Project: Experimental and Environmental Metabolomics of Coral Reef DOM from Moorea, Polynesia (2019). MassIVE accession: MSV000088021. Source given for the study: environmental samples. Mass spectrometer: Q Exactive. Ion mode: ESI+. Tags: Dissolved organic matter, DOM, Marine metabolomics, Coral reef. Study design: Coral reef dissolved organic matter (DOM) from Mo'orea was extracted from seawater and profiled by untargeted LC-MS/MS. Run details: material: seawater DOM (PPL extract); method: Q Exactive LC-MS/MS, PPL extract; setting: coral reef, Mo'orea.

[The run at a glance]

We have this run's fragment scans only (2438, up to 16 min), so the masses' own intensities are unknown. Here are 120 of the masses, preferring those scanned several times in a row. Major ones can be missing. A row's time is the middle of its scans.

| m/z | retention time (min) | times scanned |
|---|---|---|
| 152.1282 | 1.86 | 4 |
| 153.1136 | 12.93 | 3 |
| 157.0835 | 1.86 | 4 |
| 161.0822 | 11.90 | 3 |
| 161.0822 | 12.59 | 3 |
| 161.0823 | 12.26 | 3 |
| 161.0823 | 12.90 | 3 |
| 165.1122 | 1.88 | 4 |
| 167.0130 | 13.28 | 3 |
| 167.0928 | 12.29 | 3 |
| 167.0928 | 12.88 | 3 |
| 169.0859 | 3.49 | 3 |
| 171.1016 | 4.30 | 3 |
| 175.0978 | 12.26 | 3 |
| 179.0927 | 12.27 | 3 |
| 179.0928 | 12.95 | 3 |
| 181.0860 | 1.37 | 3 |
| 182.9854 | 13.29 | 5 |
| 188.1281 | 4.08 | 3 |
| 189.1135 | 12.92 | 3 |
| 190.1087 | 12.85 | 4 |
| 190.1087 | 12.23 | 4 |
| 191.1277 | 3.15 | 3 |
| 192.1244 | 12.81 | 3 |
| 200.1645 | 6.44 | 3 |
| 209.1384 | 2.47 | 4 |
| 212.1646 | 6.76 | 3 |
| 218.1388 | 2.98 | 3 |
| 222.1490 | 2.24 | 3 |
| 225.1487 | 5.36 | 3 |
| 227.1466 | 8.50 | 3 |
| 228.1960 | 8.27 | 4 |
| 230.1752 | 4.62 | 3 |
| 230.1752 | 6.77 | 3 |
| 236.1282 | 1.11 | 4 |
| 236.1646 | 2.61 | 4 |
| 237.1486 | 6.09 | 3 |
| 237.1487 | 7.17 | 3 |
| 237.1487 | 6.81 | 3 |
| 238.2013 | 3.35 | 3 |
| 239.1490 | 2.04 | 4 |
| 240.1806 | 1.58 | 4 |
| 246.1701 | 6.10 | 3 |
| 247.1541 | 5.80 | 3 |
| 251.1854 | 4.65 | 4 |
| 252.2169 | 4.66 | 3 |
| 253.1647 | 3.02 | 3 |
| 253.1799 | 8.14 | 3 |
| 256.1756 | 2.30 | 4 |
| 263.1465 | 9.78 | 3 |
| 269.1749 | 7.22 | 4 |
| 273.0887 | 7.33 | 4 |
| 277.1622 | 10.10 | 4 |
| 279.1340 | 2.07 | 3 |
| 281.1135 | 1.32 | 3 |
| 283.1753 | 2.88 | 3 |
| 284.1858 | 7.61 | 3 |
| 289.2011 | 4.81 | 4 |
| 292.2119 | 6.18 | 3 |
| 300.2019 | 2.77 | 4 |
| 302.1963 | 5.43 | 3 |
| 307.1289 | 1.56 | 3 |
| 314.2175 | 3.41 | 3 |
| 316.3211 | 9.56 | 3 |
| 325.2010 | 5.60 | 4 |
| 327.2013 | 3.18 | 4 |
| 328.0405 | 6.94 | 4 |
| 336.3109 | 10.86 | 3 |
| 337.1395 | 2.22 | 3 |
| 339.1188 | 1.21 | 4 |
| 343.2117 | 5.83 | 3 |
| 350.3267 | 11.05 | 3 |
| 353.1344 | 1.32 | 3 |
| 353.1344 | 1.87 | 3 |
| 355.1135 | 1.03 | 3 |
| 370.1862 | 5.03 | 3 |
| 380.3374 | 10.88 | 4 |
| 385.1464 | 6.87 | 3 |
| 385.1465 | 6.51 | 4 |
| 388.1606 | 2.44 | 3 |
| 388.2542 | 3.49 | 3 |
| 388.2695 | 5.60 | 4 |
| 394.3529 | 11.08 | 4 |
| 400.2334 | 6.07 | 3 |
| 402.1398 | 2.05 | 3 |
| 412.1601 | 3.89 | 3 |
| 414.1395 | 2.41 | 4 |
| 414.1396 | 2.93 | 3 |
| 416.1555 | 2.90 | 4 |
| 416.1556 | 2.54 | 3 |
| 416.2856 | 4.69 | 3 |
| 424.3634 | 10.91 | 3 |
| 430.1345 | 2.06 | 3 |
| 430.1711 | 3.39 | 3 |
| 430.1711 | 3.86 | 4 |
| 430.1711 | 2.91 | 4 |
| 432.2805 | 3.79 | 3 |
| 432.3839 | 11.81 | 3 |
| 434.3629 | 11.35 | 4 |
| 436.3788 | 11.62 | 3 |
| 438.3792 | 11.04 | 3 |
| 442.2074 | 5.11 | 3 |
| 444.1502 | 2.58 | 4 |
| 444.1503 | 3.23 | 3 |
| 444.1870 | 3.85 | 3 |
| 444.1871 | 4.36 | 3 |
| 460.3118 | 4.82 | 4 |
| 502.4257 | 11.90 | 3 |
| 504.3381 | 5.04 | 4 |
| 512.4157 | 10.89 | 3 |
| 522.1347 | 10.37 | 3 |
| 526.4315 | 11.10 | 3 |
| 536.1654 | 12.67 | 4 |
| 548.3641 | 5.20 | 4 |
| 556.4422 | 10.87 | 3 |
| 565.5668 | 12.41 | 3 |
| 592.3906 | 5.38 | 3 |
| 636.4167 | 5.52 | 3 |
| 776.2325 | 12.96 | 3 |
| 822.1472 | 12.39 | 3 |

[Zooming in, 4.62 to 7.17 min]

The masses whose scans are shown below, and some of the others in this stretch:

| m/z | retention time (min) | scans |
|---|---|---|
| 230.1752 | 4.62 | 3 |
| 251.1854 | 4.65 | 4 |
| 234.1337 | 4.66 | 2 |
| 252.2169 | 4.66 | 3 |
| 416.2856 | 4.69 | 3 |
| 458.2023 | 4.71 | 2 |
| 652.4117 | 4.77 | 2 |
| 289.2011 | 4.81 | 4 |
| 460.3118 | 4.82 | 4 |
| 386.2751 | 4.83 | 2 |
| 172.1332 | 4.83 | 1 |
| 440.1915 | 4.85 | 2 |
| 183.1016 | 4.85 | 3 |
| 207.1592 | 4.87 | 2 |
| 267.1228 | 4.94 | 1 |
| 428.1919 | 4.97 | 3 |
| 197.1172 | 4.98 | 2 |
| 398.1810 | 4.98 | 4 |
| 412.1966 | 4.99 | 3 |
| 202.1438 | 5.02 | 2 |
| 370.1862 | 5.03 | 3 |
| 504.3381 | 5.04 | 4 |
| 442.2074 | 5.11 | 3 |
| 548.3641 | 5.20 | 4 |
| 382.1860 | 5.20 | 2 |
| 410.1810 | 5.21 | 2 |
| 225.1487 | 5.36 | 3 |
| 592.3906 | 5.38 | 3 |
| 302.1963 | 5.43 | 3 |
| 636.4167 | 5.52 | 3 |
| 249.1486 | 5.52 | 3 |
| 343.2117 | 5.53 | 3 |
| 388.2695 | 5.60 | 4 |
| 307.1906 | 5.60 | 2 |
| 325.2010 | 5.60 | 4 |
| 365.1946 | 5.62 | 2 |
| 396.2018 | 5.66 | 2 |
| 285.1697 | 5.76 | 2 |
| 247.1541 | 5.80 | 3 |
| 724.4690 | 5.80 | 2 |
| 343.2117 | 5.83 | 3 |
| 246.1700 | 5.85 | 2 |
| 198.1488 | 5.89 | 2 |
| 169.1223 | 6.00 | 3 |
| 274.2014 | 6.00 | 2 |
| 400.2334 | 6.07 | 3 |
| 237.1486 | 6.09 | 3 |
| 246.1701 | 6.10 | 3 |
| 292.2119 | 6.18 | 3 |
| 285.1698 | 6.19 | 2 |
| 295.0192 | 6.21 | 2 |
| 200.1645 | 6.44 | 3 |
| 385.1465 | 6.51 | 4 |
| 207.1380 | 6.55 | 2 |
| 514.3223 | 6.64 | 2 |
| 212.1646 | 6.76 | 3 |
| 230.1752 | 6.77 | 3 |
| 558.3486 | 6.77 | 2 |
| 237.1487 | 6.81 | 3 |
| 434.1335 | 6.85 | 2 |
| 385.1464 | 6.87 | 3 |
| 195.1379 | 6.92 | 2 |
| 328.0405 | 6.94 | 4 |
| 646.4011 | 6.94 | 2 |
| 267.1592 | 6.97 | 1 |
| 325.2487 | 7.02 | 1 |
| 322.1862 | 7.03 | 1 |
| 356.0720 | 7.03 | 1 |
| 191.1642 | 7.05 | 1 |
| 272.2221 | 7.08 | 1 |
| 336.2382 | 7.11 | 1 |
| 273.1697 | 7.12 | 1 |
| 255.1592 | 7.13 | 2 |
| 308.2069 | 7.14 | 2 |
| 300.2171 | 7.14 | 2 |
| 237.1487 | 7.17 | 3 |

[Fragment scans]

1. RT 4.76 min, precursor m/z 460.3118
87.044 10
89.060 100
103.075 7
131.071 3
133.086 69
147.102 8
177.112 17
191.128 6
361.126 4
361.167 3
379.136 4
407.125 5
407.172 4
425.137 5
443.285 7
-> Likely formula C20H42O10 ([M+NH4]+, ion C20H46NO10+). Estimated probability 0.97. Class: Organooxygen compounds.
Assigned peaks:
- 443.285 C20H43O10+ (loss of NH3)
- 191.128 C9H19O4+
- 177.112 C8H17O4+
- 147.102 C7H15O3+
- 133.086 C6H13O3+
- 103.075 C5H11O2+
- 89.060 C4H9O2+
- 87.044 C4H7O2+

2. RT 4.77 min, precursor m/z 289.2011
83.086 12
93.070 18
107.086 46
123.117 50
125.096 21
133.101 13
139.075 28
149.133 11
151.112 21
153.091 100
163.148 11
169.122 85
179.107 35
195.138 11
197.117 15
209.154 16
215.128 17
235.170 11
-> Likely formula C15H28O5 ([M+H]+, ion C15H29O5+). Estimated probability 0.92.
Assigned peaks:
- 235.170 C15H23O2+ (loss of 3 H2O)
- 215.128 C11H19O4+ (loss of C4H10O)
- 209.154 C13H21O2+
- 195.138 C12H19O2+
- 169.122 C10H17O2+ (loss of C5H12O3)
- 163.148 C12H19+
- 153.091 C9H13O2+
- 151.112 C10H15O+
- 149.133 C11H17+
- 139.075 C8H11O2+
- 133.101 C10H13+
- 125.096 C8H13O+ (loss of C7H16O4)
- 123.117 C9H15+ (loss of C6H14O5)
- 107.086 C8H11+
- 93.070 C7H9+
- 83.086 C6H11+

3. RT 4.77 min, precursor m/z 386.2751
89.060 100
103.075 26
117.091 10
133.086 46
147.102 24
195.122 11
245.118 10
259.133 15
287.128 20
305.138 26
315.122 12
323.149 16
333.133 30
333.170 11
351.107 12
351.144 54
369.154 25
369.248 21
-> Likely formula C17H36O8 ([M+NH4]+, ion C17H40NO8+). Estimated probability 0.98. Class: Organooxygen compounds.
Assigned peaks:
- 369.248 C17H37O8+ (loss of NH3)
- 195.122 C8H19O5+ (loss of C9H21NO3)
- 147.102 C7H15O3+
- 133.086 C6H13O3+
- 117.091 C6H13O2+
- 103.075 C5H11O2+
- 89.060 C4H9O2+

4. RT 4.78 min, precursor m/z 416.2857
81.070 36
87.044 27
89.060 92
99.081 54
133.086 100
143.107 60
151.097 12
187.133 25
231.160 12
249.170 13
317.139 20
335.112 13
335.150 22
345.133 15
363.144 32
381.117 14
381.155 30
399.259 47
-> Likely formula C18H38O9 ([M+NH4]+, ion C18H42NO9+). Estimated probability 0.97. Class: Organooxygen compounds.
Assigned peaks:
- 399.259 C18H39O9+ (loss of NH3)
- 187.133 C10H19O3+
- 151.097 C6H15O4+
- 143.107 C8H15O2+
- 133.086 C6H13O3+
- 99.081 C6H11O+
- 89.060 C4H9O2+
- 87.044 C4H7O2+
- 81.070 C6H9+

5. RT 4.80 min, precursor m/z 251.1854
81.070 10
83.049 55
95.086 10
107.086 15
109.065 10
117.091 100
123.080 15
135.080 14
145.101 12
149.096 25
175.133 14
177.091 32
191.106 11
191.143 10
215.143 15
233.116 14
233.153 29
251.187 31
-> Likely formula C12H26O5 ([M+H]+, ion C12H27O5+). Estimated probability 0.97.
Assigned peaks:
- 251.187 C12H27O5+ precursor
- 175.133 C9H19O3+ (loss of C3H8O2)
- 149.096 C10H13O+
- 135.080 C9H11O+
- 123.080 C8H11O+
- 117.091 C6H13O2+ (loss of C6H14O3)
- 109.065 C7H9O+
- 107.086 C8H11+
- 95.086 C7H11+
- 83.049 C5H7O+
- 81.070 C6H9+

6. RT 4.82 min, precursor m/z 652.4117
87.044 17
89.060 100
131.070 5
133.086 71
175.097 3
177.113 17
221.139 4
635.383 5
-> Formula C28H58O15, ion [M+NH4]+. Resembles HO-PEG14-OH (OCCOCCOCCOCCOCCOCCOCCOCCOCCOCCOCCOCCOCCOCCO) but not peak for peak; possibly an isomer.
Assigned peaks:
- 221.139 C10H21O5+
- 177.113 C8H17O4+
- 175.097 C8H15O4+
- 133.086 C6H13O3+
- 131.070 C6H11O3+
- 89.060 C4H9O2+
- 87.044 C4H7O2+

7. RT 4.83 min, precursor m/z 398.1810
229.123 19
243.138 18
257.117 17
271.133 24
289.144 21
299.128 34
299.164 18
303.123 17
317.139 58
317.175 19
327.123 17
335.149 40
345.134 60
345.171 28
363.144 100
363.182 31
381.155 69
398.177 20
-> Likely formula C19H24O8 ([M+NH4]+, ion C19H28NO8+). Estimated probability 0.99.
Assigned peaks:
- 398.177 C19H28NO8+ precursor
- 381.155 C19H25O8+ (loss of NH3)
- 363.144 C19H23O7+ (loss of H2O + NH3)
- 345.134 C19H21O6+ (loss of 2 H2O + NH3)
- 335.149 C18H23O6+ (loss of CH5NO2)
- 327.123 C19H19O5+
- 317.139 C18H21O5+
- 303.123 C17H19O5+
- 299.128 C18H19O4+
- 289.144 C17H21O4+ (loss of C2H7NO4)
- 271.133 C17H19O3+
- 257.117 C16H17O3+
- 243.138 C16H19O2+ (loss of C3H9NO6)
- 229.123 C15H17O2+ (loss of C4H11NO6)

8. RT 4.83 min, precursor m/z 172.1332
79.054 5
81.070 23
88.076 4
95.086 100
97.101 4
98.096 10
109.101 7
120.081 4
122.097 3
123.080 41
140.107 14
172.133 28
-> Ion formula C9H18NO2+; adduct and structure open. Estimated probability 0.97.
Assigned peaks:
- 172.133 C9H18NO2+ precursor
- 140.107 C8H14NO+ (loss of CH4O)
- 123.080 C8H11O+
- 109.101 C8H13+ (loss of CH5NO2)
- 98.096 C6H12N+ (loss of C3H6O2)
- 95.086 C7H11+ (loss of C2H7NO2)
- 81.070 C6H9+ (loss of C3H9NO2)
- 79.054 C6H7+

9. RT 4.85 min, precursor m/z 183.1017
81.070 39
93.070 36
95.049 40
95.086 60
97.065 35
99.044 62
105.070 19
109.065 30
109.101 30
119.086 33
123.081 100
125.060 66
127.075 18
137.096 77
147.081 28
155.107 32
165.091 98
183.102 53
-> Ion formula C10H15O3+; adduct and structure open. Estimated probability 1.00.
Assigned peaks:
- 183.102 C10H15O3+ precursor
- 165.091 C10H13O2+ (loss of H2O)
- 155.107 C9H15O2+ (loss of CO)
- 147.081 C10H11O+ (loss of 2 H2O)
- 137.096 C9H13O+ (loss of CH2O2)
- 127.075 C7H11O2+ (loss of C3H4O)
- 125.060 C7H9O2+ (loss of C3H6O)
- 123.081 C8H11O+ (loss of C2H4O2)
- 119.086 C9H11+ (loss of CH2O2 + H2O)
- 109.101 C8H13+ (loss of C2H2O3)
- 109.065 C7H9O+ (loss of C3H6O2)
- 105.070 C8H9+ (loss of C2H6O3)
- 99.044 C5H7O2+ (loss of C5H8O)
- 97.065 C6H9O+ (loss of C4H6O2)
- 95.086 C7H11+ (loss of C3H4O3)
- 95.049 C6H7O+ (loss of C4H8O2)
- 93.070 C7H9+ (loss of C3H6O3)
- 81.070 C6H9+ (loss of C4H6O3)

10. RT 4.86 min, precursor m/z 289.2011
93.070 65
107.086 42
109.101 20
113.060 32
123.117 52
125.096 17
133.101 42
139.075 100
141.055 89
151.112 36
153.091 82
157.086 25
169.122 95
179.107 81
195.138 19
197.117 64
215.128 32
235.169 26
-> Ion formula C15H29O5+; adduct and structure open. Estimated probability 0.94.
Assigned peaks:
- 235.169 C15H23O2+ (loss of 3 H2O)
- 215.128 C11H19O4+ (loss of C4H10O)
- 195.138 C12H19O2+
- 169.122 C10H17O2+ (loss of C5H12O3)
- 157.086 C8H13O3+ (loss of C7H16O2)
- 153.091 C9H13O2+
- 151.112 C10H15O+
- 141.055 C7H9O3+
- 139.075 C8H11O2+
- 133.101 C10H13+
- 125.096 C8H13O+ (loss of C7H16O4)
- 123.117 C9H15+ (loss of C6H14O5)
- 113.060 C6H9O2+ (loss of C9H20O3)
- 109.101 C8H13+ (loss of C7H16O5)
- 107.086 C8H11+
- 93.070 C7H9+

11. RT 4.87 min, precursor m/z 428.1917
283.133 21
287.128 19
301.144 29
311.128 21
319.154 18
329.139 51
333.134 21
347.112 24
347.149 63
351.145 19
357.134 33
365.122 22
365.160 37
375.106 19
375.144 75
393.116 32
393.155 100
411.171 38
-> Likely formula C20H26O9 ([M+NH4]+, ion C20H30NO9+). Estimated probability 0.98.
Assigned peaks:
- 393.155 C20H25O8+ (loss of H2O + NH3)
- 375.144 C20H23O7+ (loss of 2 H2O + NH3)
- 365.160 C19H25O7+ (loss of CH5NO2)
- 365.122 C18H21O8+
- 357.134 C20H21O6+
- 351.145 C18H23O7+ (loss of C2H7NO2)
- 347.149 C19H23O6+
- 347.112 C18H19O7+
- 333.134 C18H21O6+
- 329.139 C19H21O5+
- 319.154 C18H23O5+ (loss of C2H7NO4)
- 311.128 C19H19O4+
- 301.144 C18H21O4+
- 287.128 C17H19O4+
- 283.133 C18H19O3+

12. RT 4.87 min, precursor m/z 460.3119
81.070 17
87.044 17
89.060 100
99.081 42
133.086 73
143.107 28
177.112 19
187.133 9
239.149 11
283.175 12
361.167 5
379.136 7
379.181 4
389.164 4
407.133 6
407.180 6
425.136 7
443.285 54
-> Likely formula C20H42O10 ([M+NH4]+, ion C20H46NO10+). Estimated probability 0.98.
Assigned peaks:
- 443.285 C20H43O10+ (loss of NH3)
- 283.175 C12H27O7+ (loss of C8H19NO3)
- 239.149 C10H23O6+
- 187.133 C10H19O3+
- 177.112 C8H17O4+
- 143.107 C8H15O2+
- 133.086 C6H13O3+
- 99.081 C6H11O+
- 89.060 C4H9O2+
- 87.044 C4H7O2+
- 81.070 C6H9+

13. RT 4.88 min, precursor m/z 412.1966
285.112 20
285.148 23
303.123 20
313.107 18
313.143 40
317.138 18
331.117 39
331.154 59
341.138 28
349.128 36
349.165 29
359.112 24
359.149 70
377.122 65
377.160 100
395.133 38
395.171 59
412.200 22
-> Likely formula C20H26O8 ([M+NH4]+, ion C20H30NO8+). Estimated probability 0.99.
Assigned peaks:
- 412.200 C20H30NO8+ precursor
- 395.171 C20H27O8+ (loss of NH3)
- 377.160 C20H25O7+ (loss of H2O + NH3)
- 359.149 C20H23O6+ (loss of 2 H2O + NH3)
- 349.165 C19H25O6+ (loss of CH5NO2)
- 349.128 C18H21O7+
- 341.138 C20H21O5+
- 331.154 C19H23O5+
- 331.117 C18H19O6+
- 317.138 C18H21O5+
- 313.143 C19H21O4+
- 313.107 C18H17O5+
- 303.123 C17H19O5+
- 285.148 C18H21O3+
- 285.112 C17H17O4+

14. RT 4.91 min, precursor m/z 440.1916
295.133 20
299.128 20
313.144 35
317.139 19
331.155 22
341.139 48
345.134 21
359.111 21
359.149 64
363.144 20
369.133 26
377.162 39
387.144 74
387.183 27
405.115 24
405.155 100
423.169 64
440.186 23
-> Likely formula C21H26O9 ([M+NH4]+, ion C21H30NO9+). Estimated probability 0.96.
Assigned peaks:
- 405.155 C21H25O8+ (loss of H2O + NH3)
- 387.144 C21H23O7+ (loss of 2 H2O + NH3)
- 369.133 C21H21O6+
- 363.144 C19H23O7+ (loss of C2H7NO2)
- 359.149 C20H23O6+
- 345.134 C19H21O6+
- 341.139 C20H21O5+
- 331.155 C19H23O5+ (loss of C2H7NO4)
- 317.139 C18H21O5+ (loss of C3H9NO4)
- 313.144 C19H21O4+
- 299.128 C18H19O4+
- 295.133 C19H19O3+

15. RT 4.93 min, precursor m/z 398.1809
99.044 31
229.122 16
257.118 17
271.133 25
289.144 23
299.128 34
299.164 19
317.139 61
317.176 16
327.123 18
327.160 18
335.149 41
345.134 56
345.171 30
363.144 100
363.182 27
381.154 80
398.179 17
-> Likely formula C19H24O8 ([M+NH4]+, ion C19H28NO8+). Estimated probability 0.99.
Assigned peaks:
- 398.179 C19H28NO8+ precursor
- 381.154 C19H25O8+ (loss of NH3)
- 363.144 C19H23O7+ (loss of H2O + NH3)
- 345.134 C19H21O6+ (loss of 2 H2O + NH3)
- 335.149 C18H23O6+ (loss of CH5NO2)
- 327.123 C19H19O5+
- 317.139 C18H21O5+
- 299.128 C18H19O4+
- 289.144 C17H21O4+ (loss of C2H7NO4)
- 271.133 C17H19O3+
- 257.118 C16H17O3+
- 229.122 C15H17O2+ (loss of C4H11NO6)
- 99.044 C5H7O2+

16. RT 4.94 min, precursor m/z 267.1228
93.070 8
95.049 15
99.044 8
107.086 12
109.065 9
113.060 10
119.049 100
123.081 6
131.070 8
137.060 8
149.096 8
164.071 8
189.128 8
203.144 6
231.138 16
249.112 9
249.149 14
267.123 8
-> Ion formula C14H19O5+; adduct and structure open. Estimated probability 0.99.
Assigned peaks:
- 267.123 C14H19O5+ precursor
- 249.112 C14H17O4+ (loss of H2O)
- 189.128 C13H17O+ (loss of CH2O4)
- 149.096 C10H13O+ (loss of C4H6O4)
- 137.060 C8H9O2+ (loss of C6H10O3)
- 131.070 C6H11O3+ (loss of C8H8O2)
- 123.081 C8H11O+ (loss of C6H8O4)
- 119.049 C8H7O+ (loss of C6H12O4)
- 113.060 C6H9O2+ (loss of C8H10O3)
- 109.065 C7H9O+ (loss of C7H10O4)
- 107.086 C8H11+ (loss of C6H8O5)
- 99.044 C5H7O2+ (loss of C9H12O3)
- 95.049 C6H7O+ (loss of C8H12O4)
- 93.070 C7H9+ (loss of C7H10O5)

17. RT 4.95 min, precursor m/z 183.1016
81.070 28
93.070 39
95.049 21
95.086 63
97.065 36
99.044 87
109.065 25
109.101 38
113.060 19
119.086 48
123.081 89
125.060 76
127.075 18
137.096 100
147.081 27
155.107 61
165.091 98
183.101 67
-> Ion formula C10H15O3+; adduct and structure open. Estimated probability 1.00.
Assigned peaks:
- 183.101 C10H15O3+ precursor
- 165.091 C10H13O2+ (loss of H2O)
- 155.107 C9H15O2+ (loss of CO)
- 147.081 C10H11O+ (loss of 2 H2O)
- 137.096 C9H13O+ (loss of CH2O2)
- 127.075 C7H11O2+ (loss of C3H4O)
- 125.060 C7H9O2+ (loss of C3H6O)
- 123.081 C8H11O+ (loss of C2H4O2)
- 119.086 C9H11+ (loss of CH2O2 + H2O)
- 113.060 C6H9O2+ (loss of C4H6O)
- 109.101 C8H13+ (loss of C2H2O3)
- 109.065 C7H9O+ (loss of C3H6O2)
- 99.044 C5H7O2+ (loss of C5H8O)
- 97.065 C6H9O+ (loss of C4H6O2)
- 95.086 C7H11+ (loss of C3H4O3)
- 95.049 C6H7O+ (loss of C4H8O2)
- 93.070 C7H9+ (loss of C3H6O3)
- 81.070 C6H9+ (loss of C4H6O3)

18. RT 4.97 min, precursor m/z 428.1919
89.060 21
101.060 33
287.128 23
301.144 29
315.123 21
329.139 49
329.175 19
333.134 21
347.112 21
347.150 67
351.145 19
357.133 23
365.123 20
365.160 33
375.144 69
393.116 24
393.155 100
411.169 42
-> Likely formula C20H26O9 ([M+NH4]+, ion C20H30NO9+). Estimated probability 0.96.
Assigned peaks:
- 393.155 C20H25O8+ (loss of H2O + NH3)
- 375.144 C20H23O7+ (loss of 2 H2O + NH3)
- 365.160 C19H25O7+ (loss of CH5NO2)
- 365.123 C18H21O8+
- 357.133 C20H21O6+
- 351.145 C18H23O7+ (loss of C2H7NO2)
- 347.150 C19H23O6+
- 333.134 C18H21O6+
- 329.139 C19H21O5+
- 315.123 C18H19O5+
- 301.144 C18H21O4+
- 287.128 C17H19O4+
- 101.060 C5H9O2+
- 89.060 C4H9O2+

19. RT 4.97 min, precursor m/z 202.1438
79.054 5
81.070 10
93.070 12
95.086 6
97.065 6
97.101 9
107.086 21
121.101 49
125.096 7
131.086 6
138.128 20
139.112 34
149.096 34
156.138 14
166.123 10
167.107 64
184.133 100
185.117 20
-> Ion formula C10H20NO3+; adduct and structure open. Estimated probability 1.00.
Assigned peaks:
- 185.117 C10H17O3+ (loss of NH3)
- 184.133 C10H18NO2+ (loss of H2O)
- 167.107 C10H15O2+ (loss of H2O + NH3)
- 166.123 C10H16NO+ (loss of 2 H2O)
- 156.138 C9H18NO+ (loss of CH2O2)
- 149.096 C10H13O+ (loss of 2 H2O + NH3)
- 139.112 C9H15O+ (loss of CH5NO2)
- 138.128 C9H16N+ (loss of CH2O2 + H2O)
- 131.086 C10H11+
- 125.096 C8H13O+ (loss of C2H7NO2)
- 121.101 C9H13+
- 107.086 C8H11+
- 97.101 C7H13+ (loss of C3H7NO3)
- 97.065 C6H9O+ (loss of C4H11NO2)
- 95.086 C7H11+ (loss of C3H9NO3)
- 93.070 C7H9+
- 81.070 C6H9+ (loss of C4H11NO3)
- 79.054 C6H7+

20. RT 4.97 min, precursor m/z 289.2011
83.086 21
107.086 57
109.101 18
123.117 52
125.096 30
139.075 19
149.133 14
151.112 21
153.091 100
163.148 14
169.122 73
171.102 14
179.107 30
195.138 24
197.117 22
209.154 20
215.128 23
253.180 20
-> Likely formula C15H28O5 ([M+H]+, ion C15H29O5+). Estimated probability 0.92.
Assigned peaks:
- 253.180 C15H25O3+ (loss of 2 H2O)
- 215.128 C11H19O4+ (loss of C4H10O)
- 209.154 C13H21O2+
- 195.138 C12H19O2+
- 171.102 C9H15O3+ (loss of C6H14O2)
- 169.122 C10H17O2+ (loss of C5H12O3)
- 163.148 C12H19+
- 153.091 C9H13O2+
- 151.112 C10H15O+
- 149.133 C11H17+
- 139.075 C8H11O2+
- 125.096 C8H13O+ (loss of C7H16O4)
- 123.117 C9H15+ (loss of C6H14O5)
- 109.101 C8H13+ (loss of C7H16O5)
- 107.086 C8H11+
- 83.086 C6H11+

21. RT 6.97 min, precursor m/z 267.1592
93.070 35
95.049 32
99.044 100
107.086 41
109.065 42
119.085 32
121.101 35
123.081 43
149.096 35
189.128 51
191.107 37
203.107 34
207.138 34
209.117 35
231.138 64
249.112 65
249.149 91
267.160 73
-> Ion formula C15H23O4+; adduct and structure open. This scan alone may not settle the call. Estimated probability 0.97.
Assigned peaks:
- 267.160 C15H23O4+ precursor
- 249.149 C15H21O3+ (loss of H2O)
- 231.138 C15H19O2+ (loss of 2 H2O)
- 209.117 C12H17O3+ (loss of C3H6O)
- 207.138 C13H19O2+ (loss of C2H4O2)
- 203.107 C13H15O2+
- 191.107 C12H15O2+ (loss of C3H8O2)
- 189.128 C13H17O+ (loss of C2H6O3)
- 149.096 C10H13O+ (loss of C5H10O3)
- 123.081 C8H11O+ (loss of C7H12O3)
- 121.101 C9H13+ (loss of C6H10O4)
- 119.085 C9H11+ (loss of C6H12O4)
- 109.065 C7H9O+ (loss of C8H14O3)
- 107.086 C8H11+ (loss of C7H12O4)
- 99.044 C5H7O2+ (loss of C10H16O2)
- 95.049 C6H7O+ (loss of C9H16O3)
- 93.070 C7H9+ (loss of C8H14O4)
Chance of each structure:
- CC1=COC2OC3(C)CCC4C(C)CCC1C24OO3 as [M+H]+ (0.06)
- Dihydroartemisinin, CC1CCC2C(C)C(O)OC3OC4(C)CCC1C32OO4 as [M+H-H2O]+ (0.05)
- none of these (0.89)

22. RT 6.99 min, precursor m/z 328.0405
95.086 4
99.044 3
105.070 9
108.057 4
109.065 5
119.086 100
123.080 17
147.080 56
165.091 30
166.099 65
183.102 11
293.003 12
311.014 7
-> Precursor loses H2O + NH3 to 293.003. Fragments with one fitting formula: 123.080 C8H11O+, 119.086 C9H11+, 105.070 C8H9+. Candidate ion formulas, none certain: C14H15ClNO4S+ 0.46. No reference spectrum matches.

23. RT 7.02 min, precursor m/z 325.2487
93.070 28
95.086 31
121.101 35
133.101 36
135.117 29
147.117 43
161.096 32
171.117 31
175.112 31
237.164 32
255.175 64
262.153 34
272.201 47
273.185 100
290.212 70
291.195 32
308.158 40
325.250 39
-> Likely formula C18H32N2O3 ([M+H]+, ion C18H33N2O3+). This scan alone may not settle the call. Estimated probability 0.86.
Assigned peaks:
- 325.250 C18H33N2O3+ precursor
- 290.212 C18H28NO2+ (loss of H2O + NH3)
- 272.201 C18H26NO+ (loss of 2 H2O + NH3)
- 175.112 C12H15O+
- 171.117 C13H15+
- 161.096 C11H13O+
- 147.117 C11H15+ (loss of C7H18N2O3)
- 135.117 C10H15+ (loss of C8H18N2O3)
- 133.101 C10H13+ (loss of C8H20N2O3)
- 121.101 C9H13+
- 95.086 C7H11+
- 93.070 C7H9+

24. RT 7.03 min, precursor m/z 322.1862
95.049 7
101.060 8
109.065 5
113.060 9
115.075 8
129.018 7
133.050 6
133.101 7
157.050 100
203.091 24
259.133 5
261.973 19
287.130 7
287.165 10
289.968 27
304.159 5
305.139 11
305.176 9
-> Likely formula C14H24O7 ([M+NH4]+, ion C14H28NO7+). Estimated probability 0.87.
Assigned peaks:
- 203.091 C9H15O5+ (loss of C5H13NO2)
- 157.050 C7H9O4+
- 133.101 C10H13+
- 133.050 C5H9O4+ (loss of C9H19NO3)
- 129.018 C5H5O4+
- 115.075 C6H11O2+
- 113.060 C6H9O2+
- 109.065 C7H9O+
- 101.060 C5H9O2+
- 95.049 C6H7O+

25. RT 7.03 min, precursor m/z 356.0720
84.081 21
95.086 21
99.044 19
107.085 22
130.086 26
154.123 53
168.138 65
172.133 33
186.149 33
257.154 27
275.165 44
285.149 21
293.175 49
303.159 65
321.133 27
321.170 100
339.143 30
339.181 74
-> Fragments with one fitting formula: 154.123 C9H16NO+, 130.086 C6H12NO2+, 107.085 C8H11+, 99.044 C5H7O2+, 95.086 C7H11+, 84.081 C5H10N+. Commonly read as 84.081 (lysine or pipecolate immonium), though other structures fit. No confident formula. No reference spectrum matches.

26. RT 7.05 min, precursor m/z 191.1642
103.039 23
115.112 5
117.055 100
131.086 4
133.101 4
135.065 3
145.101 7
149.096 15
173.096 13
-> Best ion formula, uncertain: C10H23O3+. This ion alone may not settle the call. Much of the strong signal is not assigned to this ion.

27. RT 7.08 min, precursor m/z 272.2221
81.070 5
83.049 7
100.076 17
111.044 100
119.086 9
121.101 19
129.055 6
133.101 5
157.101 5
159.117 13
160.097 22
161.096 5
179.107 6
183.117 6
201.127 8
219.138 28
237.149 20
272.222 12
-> Likely formula C15H29NO3 ([M+H]+, ion C15H30NO3+). Estimated probability 0.84.
Assigned peaks:
- 272.222 C15H30NO3+ precursor
- 160.097 C7H14NO3+ (loss of C8H16)
- 159.117 C12H15+
- 133.101 C10H13+
- 129.055 C6H9O3+ (loss of C9H21N)
- 121.101 C9H13+
- 119.086 C9H11+
- 111.044 C6H7O2+
- 100.076 C5H10NO+ (loss of C10H20O2)
- 83.049 C5H7O+ (loss of C10H23NO2)
- 81.070 C6H9+ (loss of C9H21NO3)

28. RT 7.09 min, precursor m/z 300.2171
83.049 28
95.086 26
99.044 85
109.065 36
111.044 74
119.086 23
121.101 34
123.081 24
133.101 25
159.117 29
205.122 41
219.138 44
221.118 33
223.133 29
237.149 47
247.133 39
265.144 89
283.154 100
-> Best ion formula, uncertain: C16H30NO4+. This scan alone may not settle the call. Estimated probability 0.70.
Assigned peaks:
- 237.149 C14H21O3+
- 223.133 C13H19O3+
- 219.138 C14H19O2+
- 205.122 C13H17O2+
- 159.117 C12H15+
- 133.101 C10H13+
- 123.081 C8H11O+ (loss of C8H19NO3)
- 121.101 C9H13+ (loss of C7H17NO4)
- 119.086 C9H11+
- 111.044 C6H7O2+ (loss of C10H23NO2)
- 109.065 C7H9O+ (loss of C9H21NO3)
- 99.044 C5H7O2+
- 95.086 C7H11+
- 83.049 C5H7O+

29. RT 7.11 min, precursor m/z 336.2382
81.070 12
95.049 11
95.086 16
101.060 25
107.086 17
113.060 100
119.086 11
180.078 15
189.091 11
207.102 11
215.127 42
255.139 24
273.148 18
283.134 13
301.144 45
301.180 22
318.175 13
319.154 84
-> Best ion formula, uncertain: C16H34NO6+. This scan alone may not settle the call. Much of the strong signal is not assigned to this ion.

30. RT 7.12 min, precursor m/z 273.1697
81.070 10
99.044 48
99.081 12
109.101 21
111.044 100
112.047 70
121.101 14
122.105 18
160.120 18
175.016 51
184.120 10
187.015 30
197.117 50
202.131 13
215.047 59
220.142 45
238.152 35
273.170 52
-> Best ion formula, uncertain: C14H25O5+. This ion alone may not settle the call. Much of the strong signal is not assigned to this ion.

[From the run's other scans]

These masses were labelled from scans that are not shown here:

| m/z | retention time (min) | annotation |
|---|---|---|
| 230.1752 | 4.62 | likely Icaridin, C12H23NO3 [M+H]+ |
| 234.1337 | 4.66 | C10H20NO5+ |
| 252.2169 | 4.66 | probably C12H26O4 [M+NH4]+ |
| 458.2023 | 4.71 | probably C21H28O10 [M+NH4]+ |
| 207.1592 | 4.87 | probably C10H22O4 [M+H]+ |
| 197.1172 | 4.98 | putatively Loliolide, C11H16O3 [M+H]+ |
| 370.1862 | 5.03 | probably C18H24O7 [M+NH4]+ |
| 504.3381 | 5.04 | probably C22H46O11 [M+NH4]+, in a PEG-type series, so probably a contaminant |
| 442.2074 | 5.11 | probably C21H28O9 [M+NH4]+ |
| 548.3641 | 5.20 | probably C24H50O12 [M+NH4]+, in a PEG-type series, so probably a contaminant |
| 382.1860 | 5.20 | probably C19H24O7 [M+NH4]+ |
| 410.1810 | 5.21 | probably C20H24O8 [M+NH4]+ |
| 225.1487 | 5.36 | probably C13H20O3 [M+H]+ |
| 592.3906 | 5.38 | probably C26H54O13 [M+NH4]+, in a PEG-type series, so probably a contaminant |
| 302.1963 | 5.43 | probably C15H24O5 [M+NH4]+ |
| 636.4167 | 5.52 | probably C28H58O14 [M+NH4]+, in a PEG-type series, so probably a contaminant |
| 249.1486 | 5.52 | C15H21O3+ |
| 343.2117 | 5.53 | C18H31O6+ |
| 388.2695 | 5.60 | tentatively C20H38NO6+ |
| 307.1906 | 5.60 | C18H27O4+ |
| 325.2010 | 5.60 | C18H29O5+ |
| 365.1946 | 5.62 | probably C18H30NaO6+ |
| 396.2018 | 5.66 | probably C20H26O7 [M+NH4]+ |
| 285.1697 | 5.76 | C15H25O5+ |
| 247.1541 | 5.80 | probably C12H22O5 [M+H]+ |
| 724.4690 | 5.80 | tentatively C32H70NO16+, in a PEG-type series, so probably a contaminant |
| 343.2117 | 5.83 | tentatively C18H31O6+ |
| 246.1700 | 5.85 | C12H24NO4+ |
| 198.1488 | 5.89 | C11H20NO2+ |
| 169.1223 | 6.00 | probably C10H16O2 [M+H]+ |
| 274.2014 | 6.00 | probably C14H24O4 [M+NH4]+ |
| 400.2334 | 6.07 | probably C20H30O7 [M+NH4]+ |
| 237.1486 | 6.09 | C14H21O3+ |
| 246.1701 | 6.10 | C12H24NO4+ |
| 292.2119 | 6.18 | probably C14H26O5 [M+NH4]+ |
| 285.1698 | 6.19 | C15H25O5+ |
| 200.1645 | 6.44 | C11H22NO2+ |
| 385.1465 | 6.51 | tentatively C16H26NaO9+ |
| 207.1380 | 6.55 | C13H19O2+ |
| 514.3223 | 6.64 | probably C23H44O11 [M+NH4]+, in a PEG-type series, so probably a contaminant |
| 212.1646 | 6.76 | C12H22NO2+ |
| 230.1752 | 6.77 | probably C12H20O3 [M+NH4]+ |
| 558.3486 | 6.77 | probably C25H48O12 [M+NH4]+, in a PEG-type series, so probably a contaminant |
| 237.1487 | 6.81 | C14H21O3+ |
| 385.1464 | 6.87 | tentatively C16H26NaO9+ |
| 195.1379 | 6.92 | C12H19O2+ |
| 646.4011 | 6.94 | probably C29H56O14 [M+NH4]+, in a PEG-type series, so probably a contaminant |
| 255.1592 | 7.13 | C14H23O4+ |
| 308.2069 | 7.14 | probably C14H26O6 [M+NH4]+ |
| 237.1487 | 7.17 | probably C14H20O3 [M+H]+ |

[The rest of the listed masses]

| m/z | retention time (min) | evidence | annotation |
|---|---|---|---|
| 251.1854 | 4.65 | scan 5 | probably C12H26O5 [M+H]+ |
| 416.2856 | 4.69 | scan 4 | probably C18H38O9 [M+NH4]+, in a PEG-type series, so probably a contaminant |
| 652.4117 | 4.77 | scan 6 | tentatively HO-PEG14-OH or an isomer, C28H58O15 [M+NH4]+, usually a lab contaminant |
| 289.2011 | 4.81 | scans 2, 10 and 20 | probably C15H28O5 [M+H]+ |
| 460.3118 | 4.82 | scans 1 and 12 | probably C20H42O10 [M+NH4]+, in a PEG-type series, so probably a contaminant |
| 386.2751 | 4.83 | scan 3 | probably C17H36O8 [M+NH4]+ |
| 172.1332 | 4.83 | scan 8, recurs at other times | C9H18NO2+ (perhaps background, or a peak's tail) |
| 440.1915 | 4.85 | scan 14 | probably C21H26O9 [M+NH4]+ |
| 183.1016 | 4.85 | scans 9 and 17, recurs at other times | C10H15O3+ (perhaps background, or a peak's tail) |
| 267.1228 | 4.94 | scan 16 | C14H19O5+ |
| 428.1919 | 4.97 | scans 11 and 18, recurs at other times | probably C20H26O9 [M+NH4]+ (perhaps background, or a peak's tail) |
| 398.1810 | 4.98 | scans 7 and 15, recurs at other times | probably C19H24O8 [M+NH4]+ (perhaps background, or a peak's tail) |
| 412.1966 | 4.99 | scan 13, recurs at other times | probably C20H26O8 [M+NH4]+ (perhaps background, or a peak's tail) |
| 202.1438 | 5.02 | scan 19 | C10H20NO3+ |
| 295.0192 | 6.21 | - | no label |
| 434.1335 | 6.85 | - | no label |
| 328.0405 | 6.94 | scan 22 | no label |
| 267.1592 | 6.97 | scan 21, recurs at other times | probably C15H23O4+ (perhaps background, or a peak's tail) |
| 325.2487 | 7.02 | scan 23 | probably C18H32N2O3 [M+H]+ |
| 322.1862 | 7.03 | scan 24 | probably C14H24O7 [M+NH4]+ |
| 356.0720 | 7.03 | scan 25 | no label |
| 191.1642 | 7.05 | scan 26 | tentatively C10H23O3+ (the spectrum may be mixed) |
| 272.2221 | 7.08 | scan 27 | probably C15H29NO3 [M+H]+ |
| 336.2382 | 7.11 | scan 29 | tentatively C16H34NO6+ (the spectrum may be mixed) |
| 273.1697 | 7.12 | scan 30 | tentatively C14H25O5+ (the spectrum may be mixed) |
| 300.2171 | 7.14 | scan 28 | tentatively C16H30NO4+ |